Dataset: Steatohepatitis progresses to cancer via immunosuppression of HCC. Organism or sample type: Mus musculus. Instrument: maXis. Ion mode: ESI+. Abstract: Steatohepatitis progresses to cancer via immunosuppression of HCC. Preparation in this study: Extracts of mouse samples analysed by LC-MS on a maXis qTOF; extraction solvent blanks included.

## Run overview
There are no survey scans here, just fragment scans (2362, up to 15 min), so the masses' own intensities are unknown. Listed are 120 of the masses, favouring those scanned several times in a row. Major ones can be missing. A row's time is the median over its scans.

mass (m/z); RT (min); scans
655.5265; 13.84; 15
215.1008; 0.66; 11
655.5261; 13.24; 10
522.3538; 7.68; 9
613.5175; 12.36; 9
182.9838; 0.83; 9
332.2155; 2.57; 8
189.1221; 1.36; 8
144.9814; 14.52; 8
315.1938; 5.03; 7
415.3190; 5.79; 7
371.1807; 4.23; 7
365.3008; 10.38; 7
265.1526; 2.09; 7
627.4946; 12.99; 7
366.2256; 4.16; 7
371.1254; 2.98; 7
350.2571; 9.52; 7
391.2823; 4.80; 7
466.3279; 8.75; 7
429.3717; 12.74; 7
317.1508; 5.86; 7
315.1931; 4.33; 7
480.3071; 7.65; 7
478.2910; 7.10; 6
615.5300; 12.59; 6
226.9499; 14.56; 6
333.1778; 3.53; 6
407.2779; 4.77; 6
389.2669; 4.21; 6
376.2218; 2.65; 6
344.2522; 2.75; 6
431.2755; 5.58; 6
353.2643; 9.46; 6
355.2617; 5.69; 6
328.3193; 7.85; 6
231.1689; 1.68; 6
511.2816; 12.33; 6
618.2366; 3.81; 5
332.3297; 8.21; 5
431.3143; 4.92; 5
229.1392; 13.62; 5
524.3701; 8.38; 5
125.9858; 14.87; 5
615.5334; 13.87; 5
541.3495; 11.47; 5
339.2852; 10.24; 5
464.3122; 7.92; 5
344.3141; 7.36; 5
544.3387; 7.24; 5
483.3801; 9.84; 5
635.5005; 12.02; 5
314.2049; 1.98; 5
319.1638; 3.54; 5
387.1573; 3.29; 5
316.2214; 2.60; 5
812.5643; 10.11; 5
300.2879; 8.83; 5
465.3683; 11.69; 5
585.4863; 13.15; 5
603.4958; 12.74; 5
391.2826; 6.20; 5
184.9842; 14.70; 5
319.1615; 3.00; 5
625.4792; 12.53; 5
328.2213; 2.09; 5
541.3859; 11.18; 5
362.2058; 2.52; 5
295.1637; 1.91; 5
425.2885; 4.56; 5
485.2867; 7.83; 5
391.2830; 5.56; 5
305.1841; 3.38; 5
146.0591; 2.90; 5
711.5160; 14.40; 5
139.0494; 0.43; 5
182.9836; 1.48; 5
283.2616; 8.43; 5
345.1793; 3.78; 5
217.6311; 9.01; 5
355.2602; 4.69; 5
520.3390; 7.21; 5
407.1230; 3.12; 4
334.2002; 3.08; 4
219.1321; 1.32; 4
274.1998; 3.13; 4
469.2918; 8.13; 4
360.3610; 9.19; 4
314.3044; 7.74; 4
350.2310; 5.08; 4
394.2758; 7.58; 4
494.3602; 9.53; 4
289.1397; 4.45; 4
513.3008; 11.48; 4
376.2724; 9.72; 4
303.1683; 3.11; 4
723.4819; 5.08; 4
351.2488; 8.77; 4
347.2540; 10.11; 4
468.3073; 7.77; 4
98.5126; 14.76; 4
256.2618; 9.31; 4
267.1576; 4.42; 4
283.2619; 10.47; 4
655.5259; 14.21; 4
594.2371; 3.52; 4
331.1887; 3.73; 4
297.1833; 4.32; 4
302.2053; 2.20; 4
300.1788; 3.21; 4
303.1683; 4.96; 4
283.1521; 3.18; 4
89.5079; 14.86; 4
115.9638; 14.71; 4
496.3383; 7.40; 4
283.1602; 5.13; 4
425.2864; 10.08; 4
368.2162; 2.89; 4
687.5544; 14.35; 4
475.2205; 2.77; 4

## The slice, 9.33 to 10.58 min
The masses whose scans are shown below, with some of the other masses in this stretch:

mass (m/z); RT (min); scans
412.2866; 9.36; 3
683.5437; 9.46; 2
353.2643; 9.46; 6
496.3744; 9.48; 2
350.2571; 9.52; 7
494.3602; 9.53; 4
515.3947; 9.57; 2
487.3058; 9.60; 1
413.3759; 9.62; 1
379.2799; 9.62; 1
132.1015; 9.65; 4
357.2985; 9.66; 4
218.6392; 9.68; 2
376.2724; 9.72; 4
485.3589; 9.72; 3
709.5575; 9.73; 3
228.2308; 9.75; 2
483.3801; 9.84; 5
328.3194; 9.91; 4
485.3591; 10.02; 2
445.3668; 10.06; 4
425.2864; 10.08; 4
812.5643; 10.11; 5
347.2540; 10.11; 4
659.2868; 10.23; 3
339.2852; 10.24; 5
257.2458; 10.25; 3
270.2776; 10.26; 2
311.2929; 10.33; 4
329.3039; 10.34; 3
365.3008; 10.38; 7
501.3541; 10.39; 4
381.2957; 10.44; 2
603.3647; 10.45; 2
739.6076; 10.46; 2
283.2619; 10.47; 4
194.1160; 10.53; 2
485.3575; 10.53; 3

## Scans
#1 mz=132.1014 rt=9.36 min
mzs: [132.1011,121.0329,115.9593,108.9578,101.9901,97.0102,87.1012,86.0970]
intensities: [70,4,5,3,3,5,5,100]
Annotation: [M+H]+ of C6H13NO2; a weak lead is Leucine, CC(C)CC(N)C(=O)O or something close to it. Estimated probability 0.52. Class: Carboxylic acids and derivatives.
Peaks:
  132.1011: precursor
  86.0970: C5H12N+

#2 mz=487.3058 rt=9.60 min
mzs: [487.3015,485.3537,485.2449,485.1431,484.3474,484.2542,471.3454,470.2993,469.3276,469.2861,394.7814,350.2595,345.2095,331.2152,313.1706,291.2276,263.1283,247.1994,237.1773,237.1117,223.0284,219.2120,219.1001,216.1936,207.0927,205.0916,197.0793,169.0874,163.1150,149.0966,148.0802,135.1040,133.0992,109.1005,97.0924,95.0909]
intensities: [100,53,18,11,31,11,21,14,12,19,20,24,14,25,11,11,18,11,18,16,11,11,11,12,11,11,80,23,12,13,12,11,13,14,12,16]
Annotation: Best ion formula, uncertain: C29H43O6+. This scan alone may not settle the call.

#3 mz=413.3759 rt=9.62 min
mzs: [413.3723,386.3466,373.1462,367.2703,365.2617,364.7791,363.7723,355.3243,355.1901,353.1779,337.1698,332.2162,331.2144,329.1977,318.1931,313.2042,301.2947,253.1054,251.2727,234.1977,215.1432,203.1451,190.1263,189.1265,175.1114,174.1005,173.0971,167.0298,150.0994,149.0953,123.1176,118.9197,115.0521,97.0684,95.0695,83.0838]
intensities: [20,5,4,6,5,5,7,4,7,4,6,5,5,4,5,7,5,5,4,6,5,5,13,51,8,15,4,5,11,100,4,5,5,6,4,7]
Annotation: Best ion formula, uncertain: C29H49O+. Another ion of the same compound would help confirm this. Estimated probability 0.66.
Peaks:
  251.2727: C18H35+
  215.1432: C15H19O+
  189.1265: C13H17O+
  175.1114: C12H15O+
  173.0971: C12H13O+
  149.0953: C10H13O+
  123.1176: C9H15+
  83.0838: C6H11+

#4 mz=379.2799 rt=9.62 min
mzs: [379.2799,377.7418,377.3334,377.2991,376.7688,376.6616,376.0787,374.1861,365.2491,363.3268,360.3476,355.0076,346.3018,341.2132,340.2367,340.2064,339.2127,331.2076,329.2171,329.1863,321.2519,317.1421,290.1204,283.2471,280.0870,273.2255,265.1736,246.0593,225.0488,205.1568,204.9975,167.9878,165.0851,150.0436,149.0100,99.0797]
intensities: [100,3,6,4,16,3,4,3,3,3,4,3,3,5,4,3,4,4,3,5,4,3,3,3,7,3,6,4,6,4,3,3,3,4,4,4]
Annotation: The ion is C21H40NaO4+. Another ion of the same compound would help confirm this.

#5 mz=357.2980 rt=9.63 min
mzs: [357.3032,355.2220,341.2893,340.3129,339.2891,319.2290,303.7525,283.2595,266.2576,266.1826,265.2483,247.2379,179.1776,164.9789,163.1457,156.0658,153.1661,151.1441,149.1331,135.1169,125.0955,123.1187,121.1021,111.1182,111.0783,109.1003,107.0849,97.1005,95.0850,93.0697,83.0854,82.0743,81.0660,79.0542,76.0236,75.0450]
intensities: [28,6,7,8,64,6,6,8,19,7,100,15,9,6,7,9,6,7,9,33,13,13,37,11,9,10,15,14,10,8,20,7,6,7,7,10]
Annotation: The ion is C21H41O4+. Estimated probability 1.00. Class: Glycerolipids.
Peaks:
  357.3032: precursor
  339.2891: C21H39O3+
  179.1776: C13H23+
  149.1331: C11H17+
  135.1169: C10H15+
  125.0955: C8H13O+
  121.1021: C9H13+
  111.1182: C8H15+
  109.1003: C8H13+
  107.0849: C8H11+
  97.1005: C7H13+
  95.0850: C7H11+
  93.0697: C7H9+
  83.0854: C6H11+
  79.0542: C6H7+
  75.0450: C3H7O2+

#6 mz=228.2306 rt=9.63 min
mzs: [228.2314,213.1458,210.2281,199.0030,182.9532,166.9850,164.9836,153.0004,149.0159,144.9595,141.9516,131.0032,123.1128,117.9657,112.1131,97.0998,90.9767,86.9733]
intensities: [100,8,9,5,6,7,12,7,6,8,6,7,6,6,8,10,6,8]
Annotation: Best ion formula, uncertain: C14H30NO+. This scan alone may not settle the call.

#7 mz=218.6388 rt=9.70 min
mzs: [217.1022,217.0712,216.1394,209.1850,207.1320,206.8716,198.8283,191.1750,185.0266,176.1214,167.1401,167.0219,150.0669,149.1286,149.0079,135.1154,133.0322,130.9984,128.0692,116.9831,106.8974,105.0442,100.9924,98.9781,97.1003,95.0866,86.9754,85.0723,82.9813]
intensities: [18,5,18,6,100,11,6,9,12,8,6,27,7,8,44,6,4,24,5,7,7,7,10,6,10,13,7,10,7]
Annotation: Not annotated.

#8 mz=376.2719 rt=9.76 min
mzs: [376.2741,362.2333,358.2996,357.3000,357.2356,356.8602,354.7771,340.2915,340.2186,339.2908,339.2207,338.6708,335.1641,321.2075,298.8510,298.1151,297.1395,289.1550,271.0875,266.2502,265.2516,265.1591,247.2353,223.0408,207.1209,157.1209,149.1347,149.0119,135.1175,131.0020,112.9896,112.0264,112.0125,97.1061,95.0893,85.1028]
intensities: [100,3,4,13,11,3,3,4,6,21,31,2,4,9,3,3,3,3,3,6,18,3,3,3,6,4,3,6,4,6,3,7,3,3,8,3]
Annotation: Fragments with one fitting formula: 135.1175 C10H15+, 85.1028 C6H13+.

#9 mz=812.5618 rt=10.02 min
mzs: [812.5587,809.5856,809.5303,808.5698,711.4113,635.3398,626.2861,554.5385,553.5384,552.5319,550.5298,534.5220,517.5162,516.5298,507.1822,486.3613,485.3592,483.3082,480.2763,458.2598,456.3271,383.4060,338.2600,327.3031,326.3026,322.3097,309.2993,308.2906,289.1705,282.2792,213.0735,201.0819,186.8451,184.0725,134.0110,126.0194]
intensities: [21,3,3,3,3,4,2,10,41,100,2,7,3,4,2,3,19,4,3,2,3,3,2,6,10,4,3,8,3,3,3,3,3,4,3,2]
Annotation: C41H83NO12P+; most likely C41H82NO12P as [M+H]+. No structure assigned. Estimated probability 0.80.
Peaks:
  812.5587: precursor
  553.5384: C39H69O+
  534.5220: C35H68NO2+
  485.3592: C24H54O7P+
  327.3031: C24H39+
  326.3026: C20H40NO2+
  322.3097: C21H40NO+

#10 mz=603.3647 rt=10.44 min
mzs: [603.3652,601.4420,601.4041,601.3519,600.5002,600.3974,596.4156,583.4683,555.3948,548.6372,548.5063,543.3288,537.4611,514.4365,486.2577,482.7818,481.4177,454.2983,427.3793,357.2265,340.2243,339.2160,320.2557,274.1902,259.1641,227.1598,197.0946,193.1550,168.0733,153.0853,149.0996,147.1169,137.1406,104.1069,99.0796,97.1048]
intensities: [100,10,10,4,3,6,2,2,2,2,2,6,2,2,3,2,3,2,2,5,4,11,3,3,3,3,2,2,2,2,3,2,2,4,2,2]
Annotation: Fragments with one fitting formula: 147.1169 C11H15+, 104.1069 C5H14NO+.

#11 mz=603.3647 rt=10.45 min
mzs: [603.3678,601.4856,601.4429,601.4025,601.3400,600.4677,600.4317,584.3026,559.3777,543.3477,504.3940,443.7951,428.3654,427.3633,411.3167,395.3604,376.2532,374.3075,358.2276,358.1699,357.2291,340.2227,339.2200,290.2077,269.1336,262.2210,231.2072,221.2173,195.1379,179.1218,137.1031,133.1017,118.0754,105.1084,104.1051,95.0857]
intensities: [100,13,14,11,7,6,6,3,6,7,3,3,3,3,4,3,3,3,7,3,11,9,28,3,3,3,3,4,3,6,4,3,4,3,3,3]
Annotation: Neutral losses: CO2 to 559.3777, C2H4O2 to 543.3477. Fragments with one fitting formula: 133.1017 C10H13+, 104.1051 C5H14NO+, 95.0857 C7H11+.

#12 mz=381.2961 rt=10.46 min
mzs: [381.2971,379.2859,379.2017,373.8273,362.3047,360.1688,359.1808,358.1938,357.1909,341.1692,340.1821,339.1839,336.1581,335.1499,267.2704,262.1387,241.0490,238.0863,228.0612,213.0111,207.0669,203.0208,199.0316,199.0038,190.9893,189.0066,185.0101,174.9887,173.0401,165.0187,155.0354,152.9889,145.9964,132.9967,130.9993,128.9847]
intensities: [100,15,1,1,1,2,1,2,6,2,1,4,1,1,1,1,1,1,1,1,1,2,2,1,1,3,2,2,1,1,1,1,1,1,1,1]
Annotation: Best ion formula, uncertain: C21H42NaO4+. This scan alone may not settle the call.

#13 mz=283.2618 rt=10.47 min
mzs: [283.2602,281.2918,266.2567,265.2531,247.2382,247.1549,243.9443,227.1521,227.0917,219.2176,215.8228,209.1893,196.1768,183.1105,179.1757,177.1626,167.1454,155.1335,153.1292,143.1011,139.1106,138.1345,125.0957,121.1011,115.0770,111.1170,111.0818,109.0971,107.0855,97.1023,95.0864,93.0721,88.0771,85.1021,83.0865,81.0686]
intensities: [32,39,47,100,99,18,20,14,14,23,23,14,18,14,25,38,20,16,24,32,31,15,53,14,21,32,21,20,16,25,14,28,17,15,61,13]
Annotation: The ion is C18H35O2+.

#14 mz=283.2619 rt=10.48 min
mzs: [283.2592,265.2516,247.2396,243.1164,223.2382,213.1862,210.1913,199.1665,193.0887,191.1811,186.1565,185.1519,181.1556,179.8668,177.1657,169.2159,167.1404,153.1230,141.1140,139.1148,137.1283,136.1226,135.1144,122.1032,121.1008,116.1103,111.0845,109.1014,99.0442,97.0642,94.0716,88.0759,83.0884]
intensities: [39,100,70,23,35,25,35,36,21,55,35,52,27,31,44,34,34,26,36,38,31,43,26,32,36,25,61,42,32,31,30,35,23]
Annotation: The ion is C18H35O2+. Much of the strong signal is not assigned to this ion.

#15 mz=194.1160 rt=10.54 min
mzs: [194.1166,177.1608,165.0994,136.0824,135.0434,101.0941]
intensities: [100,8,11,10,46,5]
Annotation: The ion is C11H16NO2+. This scan alone may not settle the call. Estimated probability 0.94.
Peaks:
  194.1166: precursor
  135.0434: C8H7O2+

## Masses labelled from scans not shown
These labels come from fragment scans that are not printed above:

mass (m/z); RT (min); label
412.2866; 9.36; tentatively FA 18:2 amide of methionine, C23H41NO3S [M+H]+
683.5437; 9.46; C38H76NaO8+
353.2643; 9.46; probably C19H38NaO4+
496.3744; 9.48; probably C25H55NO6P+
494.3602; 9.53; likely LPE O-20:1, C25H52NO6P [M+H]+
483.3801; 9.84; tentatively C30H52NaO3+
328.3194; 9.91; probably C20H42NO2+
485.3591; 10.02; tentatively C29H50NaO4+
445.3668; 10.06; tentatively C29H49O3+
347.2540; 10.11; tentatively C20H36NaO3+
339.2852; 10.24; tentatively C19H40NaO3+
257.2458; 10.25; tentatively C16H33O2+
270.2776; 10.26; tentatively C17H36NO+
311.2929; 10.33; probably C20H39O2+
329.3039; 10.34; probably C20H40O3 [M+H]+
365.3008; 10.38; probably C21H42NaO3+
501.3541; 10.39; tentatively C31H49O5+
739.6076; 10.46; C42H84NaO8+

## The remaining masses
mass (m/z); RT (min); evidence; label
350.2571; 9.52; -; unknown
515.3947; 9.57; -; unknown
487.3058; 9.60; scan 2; tentatively C29H43O6+
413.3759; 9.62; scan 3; tentatively C29H49O+
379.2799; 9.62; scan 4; probably C21H40NaO4+
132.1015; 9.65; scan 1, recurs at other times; tentatively Leucine or an isomer, C6H13NO2 [M+H]+ (perhaps background, or a peak's tail)
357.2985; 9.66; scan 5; C21H41O4+
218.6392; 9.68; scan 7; unknown
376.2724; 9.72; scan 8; unknown
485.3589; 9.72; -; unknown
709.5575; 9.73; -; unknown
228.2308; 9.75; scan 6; tentatively C14H30NO+
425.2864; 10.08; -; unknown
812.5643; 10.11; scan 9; probably C41H82NO12P [M+H]+
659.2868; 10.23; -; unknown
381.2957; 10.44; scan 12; tentatively C21H42NaO4+
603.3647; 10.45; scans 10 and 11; unknown
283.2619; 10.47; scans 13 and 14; probably C18H35O2+
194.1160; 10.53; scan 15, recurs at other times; probably C11H16NO2+ (perhaps background, or a peak's tail)
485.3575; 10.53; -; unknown